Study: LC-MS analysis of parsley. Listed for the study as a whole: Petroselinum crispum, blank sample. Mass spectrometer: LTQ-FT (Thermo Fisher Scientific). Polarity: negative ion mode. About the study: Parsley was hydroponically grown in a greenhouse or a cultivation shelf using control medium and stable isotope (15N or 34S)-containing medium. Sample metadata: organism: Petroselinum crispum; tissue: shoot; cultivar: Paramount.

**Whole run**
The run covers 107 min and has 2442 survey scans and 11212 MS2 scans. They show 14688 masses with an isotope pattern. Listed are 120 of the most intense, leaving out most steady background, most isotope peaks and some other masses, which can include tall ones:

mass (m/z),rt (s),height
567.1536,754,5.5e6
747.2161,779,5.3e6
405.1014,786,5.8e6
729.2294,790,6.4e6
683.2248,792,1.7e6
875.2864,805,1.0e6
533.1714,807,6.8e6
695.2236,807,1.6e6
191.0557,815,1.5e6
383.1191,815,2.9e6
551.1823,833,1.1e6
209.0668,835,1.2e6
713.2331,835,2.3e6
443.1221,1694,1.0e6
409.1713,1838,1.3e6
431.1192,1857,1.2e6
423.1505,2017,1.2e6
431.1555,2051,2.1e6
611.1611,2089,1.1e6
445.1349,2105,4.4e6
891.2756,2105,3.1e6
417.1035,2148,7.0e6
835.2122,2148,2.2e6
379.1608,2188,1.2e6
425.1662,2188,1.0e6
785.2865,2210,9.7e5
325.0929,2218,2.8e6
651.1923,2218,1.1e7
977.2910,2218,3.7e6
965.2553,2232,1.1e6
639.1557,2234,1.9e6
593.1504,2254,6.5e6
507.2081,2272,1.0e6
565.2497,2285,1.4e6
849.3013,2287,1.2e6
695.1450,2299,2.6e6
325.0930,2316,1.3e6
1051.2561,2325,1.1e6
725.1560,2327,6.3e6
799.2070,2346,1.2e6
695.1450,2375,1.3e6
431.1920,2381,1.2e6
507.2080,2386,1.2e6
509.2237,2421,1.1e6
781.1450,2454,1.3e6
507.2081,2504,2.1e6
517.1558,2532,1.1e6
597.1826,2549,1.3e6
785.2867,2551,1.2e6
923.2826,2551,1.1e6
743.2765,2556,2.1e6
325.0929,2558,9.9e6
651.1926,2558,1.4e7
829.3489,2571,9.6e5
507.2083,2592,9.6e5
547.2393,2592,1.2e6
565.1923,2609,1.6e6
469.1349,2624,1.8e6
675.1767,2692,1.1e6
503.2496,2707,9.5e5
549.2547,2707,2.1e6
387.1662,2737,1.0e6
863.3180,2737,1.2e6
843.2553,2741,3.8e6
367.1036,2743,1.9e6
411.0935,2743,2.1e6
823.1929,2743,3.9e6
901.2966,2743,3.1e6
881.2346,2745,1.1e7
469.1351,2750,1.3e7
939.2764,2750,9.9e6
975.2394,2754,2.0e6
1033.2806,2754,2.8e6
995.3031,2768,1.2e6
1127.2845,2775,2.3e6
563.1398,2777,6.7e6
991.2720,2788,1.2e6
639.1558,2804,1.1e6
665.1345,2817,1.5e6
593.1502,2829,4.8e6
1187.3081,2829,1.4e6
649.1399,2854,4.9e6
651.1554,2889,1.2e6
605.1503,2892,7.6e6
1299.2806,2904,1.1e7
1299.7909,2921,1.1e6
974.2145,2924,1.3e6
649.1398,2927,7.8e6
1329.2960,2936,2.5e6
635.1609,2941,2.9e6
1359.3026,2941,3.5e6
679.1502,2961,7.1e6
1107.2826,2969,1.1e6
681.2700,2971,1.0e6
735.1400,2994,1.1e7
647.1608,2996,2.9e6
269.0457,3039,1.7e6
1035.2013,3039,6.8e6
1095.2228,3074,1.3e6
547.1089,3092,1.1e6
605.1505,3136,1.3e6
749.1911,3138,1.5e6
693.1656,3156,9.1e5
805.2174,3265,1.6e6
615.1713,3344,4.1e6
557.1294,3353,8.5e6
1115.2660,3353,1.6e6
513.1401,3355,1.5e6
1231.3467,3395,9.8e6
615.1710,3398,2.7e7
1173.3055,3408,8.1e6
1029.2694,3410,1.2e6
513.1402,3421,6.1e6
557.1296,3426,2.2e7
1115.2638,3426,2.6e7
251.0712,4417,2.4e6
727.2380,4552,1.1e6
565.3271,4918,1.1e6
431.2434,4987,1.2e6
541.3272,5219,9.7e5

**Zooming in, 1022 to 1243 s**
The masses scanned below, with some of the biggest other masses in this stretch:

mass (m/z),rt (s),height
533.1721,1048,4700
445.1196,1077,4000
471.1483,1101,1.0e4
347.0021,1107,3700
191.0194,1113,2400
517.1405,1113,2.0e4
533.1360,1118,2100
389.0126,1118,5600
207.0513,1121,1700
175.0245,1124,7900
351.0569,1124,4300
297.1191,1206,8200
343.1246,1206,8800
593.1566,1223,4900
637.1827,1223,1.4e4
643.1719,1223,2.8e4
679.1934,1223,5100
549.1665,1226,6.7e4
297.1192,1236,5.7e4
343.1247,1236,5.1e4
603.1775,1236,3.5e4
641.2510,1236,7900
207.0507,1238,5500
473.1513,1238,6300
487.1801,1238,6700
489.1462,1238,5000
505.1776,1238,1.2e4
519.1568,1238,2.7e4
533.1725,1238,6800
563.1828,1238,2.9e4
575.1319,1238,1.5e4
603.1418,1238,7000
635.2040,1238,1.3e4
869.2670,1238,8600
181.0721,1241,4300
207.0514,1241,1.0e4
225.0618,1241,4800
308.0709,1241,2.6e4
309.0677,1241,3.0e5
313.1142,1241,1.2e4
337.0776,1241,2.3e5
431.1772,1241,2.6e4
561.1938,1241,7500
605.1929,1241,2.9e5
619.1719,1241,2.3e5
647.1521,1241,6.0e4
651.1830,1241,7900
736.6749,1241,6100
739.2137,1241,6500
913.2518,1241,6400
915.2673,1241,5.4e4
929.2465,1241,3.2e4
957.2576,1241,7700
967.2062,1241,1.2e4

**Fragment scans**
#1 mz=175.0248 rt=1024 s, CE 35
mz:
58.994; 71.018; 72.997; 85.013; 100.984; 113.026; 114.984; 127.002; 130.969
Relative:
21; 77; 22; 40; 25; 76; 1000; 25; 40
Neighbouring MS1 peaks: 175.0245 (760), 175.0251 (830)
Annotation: Ion formula probably C6H7O6-. This scan alone may not settle the call. Much of the strong signal is not assigned to this ion.

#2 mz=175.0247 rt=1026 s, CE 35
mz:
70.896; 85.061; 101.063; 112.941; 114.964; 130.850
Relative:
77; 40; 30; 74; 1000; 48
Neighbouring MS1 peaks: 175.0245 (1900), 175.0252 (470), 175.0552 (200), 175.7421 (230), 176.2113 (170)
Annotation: Ion formula probably C6H7O6-. This scan alone may not settle the call. Much of the strong signal is not assigned to this ion.

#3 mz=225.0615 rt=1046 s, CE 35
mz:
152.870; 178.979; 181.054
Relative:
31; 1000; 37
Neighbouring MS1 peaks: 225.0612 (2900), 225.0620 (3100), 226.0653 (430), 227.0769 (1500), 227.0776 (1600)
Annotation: The ion is C7H13O8-. This scan alone may not settle the call. Much of the strong signal is not assigned to this ion.

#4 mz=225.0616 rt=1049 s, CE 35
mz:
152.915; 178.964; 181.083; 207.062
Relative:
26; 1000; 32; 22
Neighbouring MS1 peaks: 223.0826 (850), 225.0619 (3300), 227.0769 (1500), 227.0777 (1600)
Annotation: The ion is C7H13O8-. This scan alone may not settle the call. Much of the strong signal is not assigned to this ion.

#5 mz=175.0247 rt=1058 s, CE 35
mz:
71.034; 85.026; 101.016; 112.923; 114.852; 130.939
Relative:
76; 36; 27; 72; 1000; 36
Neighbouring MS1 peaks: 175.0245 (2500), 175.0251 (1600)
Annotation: Ion formula probably C6H7O6-. This scan alone may not settle the call. Much of the strong signal is not assigned to this ion.

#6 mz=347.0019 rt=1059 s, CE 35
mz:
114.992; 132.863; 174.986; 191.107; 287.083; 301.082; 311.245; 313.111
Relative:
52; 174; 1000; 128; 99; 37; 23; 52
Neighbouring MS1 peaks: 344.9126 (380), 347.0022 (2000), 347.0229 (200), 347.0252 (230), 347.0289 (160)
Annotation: Likely inorganic or metal-containing ion. This scan alone may not settle the call. Confidence 0.78.

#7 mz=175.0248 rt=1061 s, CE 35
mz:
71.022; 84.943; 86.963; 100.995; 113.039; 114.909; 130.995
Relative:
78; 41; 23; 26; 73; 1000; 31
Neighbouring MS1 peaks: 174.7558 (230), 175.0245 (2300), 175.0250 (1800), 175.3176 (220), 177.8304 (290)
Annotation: Ion formula probably C6H7O6-. This scan alone may not settle the call. Much of the strong signal is not assigned to this ion. The spectrum may be mixed.

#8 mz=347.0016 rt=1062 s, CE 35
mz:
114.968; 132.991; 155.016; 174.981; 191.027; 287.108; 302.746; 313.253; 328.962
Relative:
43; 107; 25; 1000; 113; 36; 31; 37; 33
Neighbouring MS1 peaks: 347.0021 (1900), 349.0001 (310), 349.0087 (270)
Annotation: Likely inorganic or metal-containing ion. This scan alone may not settle the call. Confidence 0.78.

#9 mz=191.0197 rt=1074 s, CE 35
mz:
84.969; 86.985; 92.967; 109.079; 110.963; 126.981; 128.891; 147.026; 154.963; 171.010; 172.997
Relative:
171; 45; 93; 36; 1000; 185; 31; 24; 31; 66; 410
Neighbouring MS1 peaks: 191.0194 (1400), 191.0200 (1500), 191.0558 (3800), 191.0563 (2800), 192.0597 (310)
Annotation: Likely inorganic or metal-containing ion. Confidence 0.80. The spectrum may be mixed.

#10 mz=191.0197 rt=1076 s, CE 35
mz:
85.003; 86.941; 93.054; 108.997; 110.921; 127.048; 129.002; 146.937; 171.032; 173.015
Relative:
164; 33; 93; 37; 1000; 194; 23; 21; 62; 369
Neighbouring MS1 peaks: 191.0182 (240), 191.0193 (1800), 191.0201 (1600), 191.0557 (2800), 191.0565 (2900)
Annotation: Ion formula probably C6H7O7-. This scan alone may not settle the call. Much of the strong signal is not assigned to this ion. The spectrum may be mixed.

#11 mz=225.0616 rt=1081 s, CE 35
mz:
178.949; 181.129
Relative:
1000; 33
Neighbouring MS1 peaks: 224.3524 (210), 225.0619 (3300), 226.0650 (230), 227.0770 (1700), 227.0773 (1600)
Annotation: Ion formula probably C7H13O8-. This scan alone may not settle the call. Much of the strong signal is not assigned to this ion.

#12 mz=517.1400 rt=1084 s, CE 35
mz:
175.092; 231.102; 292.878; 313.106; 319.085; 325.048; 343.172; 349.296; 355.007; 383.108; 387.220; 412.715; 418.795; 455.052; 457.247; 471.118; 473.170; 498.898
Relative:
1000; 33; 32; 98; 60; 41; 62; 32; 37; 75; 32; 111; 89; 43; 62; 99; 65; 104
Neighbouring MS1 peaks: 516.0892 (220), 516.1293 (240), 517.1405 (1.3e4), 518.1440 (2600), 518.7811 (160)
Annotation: Ranked ion formulas (unconfirmed): C29H23F2N2O3S-, score 0.46. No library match.

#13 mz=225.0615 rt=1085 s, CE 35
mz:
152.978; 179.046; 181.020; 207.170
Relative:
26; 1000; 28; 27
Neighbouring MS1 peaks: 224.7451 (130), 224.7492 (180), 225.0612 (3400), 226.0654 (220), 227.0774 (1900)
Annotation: Ion formula probably C7H13O8-. Much of the strong signal is not assigned to this ion.

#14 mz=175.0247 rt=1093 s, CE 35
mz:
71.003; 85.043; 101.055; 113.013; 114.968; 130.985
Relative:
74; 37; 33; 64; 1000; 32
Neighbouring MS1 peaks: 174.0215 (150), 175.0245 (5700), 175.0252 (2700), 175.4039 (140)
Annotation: The ion is C6H7O6-. This scan alone may not settle the call. Much of the strong signal is not assigned to this ion.

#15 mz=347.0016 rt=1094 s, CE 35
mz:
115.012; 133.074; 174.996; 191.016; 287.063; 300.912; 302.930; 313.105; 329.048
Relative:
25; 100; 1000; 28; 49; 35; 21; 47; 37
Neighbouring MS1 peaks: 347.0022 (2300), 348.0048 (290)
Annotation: Likely inorganic or metal-containing ion. This scan alone may not settle the call. Confidence 0.78.

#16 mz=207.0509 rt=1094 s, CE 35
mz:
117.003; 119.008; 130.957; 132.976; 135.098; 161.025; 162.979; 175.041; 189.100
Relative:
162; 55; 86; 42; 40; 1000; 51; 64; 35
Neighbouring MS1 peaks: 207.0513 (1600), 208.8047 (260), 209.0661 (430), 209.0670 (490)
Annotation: Ion formula probably C7H11O7-. This scan alone may not settle the call. Much of the strong signal is not assigned to this ion.

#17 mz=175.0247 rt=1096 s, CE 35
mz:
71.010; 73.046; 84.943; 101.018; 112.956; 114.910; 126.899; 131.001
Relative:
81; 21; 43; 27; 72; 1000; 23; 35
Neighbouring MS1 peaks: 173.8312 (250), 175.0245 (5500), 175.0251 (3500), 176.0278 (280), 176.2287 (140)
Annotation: The ion is C6H7O6-. This scan alone may not settle the call. Much of the strong signal is not assigned to this ion.

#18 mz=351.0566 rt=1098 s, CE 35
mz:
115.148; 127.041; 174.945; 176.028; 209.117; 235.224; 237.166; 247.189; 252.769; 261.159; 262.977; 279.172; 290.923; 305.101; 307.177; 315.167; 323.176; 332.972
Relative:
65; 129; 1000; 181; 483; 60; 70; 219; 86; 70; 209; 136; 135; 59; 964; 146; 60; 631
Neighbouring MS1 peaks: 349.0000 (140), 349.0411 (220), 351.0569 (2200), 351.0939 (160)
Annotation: Ion formula probably C12H15O12-. Another ion of the same compound would help confirm this. Much of the strong signal is not assigned to this ion.

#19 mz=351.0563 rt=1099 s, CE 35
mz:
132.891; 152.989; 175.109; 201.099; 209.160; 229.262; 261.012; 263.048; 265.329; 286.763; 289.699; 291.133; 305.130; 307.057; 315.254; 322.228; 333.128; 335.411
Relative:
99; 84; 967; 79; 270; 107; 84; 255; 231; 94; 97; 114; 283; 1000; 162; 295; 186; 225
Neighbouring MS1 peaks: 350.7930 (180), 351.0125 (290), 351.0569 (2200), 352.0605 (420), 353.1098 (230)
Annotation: Ion formula probably C12H15O12-. Another ion of the same compound would help confirm this. Much of the strong signal is not assigned to this ion.

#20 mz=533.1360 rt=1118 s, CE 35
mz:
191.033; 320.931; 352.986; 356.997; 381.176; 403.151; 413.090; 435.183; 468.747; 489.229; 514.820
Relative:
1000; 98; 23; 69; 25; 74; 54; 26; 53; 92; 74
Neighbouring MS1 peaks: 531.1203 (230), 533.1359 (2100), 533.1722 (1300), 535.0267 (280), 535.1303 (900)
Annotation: Ion formula probably C18H29O18-. This scan alone may not settle the call. Much of the strong signal is not assigned to this ion.

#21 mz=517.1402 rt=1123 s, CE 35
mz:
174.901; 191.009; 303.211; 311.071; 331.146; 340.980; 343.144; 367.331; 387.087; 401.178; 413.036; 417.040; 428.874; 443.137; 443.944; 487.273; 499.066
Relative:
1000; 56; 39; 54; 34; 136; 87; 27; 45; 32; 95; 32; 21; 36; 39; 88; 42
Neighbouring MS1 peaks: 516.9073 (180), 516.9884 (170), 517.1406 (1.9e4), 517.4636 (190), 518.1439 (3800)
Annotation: Ion formula probably C18H29O17-. This scan alone may not settle the call. Much of the strong signal is not assigned to this ion.

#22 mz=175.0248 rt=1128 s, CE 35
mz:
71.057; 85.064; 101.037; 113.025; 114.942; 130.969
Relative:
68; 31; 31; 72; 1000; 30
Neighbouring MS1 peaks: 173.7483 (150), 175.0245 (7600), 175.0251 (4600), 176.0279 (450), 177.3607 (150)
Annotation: Ion formula probably C6H7O6-. Much of the strong signal is not assigned to this ion.

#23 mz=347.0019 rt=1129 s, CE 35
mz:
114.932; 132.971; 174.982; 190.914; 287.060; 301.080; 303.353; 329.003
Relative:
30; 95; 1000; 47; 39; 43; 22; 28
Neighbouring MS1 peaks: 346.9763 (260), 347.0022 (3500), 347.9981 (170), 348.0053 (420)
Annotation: Likely inorganic or metal-containing ion. This scan alone may not settle the call. Confidence 0.78.

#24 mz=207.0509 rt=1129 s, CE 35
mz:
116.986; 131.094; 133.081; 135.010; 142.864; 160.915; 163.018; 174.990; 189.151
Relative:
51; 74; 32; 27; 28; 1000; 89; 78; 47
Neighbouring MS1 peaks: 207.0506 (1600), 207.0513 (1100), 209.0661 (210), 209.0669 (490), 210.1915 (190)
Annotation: Ion formula probably C7H11O7-. Another ion of the same compound would help confirm this. Much of the strong signal is not assigned to this ion.

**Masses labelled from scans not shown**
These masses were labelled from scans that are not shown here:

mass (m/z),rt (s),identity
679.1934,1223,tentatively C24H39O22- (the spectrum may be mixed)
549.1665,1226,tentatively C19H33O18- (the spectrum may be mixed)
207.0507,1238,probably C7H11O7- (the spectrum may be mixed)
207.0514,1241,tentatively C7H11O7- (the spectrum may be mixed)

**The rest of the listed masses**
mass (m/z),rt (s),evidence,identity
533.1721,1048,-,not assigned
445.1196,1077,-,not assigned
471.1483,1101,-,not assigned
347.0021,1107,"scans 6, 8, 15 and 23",probably an inorganic or metal-containing ion
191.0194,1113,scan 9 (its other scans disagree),probably an inorganic or metal-containing ion
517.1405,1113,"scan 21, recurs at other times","tentatively C18H29O17- (the spectrum may be mixed) (perhaps background, or a peak's tail)"
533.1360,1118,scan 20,tentatively C18H29O18- (the spectrum may be mixed)
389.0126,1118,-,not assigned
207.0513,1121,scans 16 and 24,tentatively C7H11O7- (the spectrum may be mixed)
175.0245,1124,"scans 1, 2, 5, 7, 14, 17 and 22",tentatively C6H7O6- (the spectrum may be mixed)
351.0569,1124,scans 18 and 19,tentatively C12H15O12- (the spectrum may be mixed)
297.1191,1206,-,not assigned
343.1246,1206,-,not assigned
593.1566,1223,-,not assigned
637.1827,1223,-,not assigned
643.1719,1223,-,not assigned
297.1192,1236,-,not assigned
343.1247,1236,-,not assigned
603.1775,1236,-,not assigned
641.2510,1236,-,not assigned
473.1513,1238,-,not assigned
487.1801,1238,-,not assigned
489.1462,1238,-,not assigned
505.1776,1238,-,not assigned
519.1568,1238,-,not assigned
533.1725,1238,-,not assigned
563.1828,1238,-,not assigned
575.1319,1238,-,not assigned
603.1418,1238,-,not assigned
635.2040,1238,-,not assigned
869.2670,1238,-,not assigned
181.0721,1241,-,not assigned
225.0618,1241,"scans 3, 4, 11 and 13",probably C7H13O8- (the spectrum may be mixed)
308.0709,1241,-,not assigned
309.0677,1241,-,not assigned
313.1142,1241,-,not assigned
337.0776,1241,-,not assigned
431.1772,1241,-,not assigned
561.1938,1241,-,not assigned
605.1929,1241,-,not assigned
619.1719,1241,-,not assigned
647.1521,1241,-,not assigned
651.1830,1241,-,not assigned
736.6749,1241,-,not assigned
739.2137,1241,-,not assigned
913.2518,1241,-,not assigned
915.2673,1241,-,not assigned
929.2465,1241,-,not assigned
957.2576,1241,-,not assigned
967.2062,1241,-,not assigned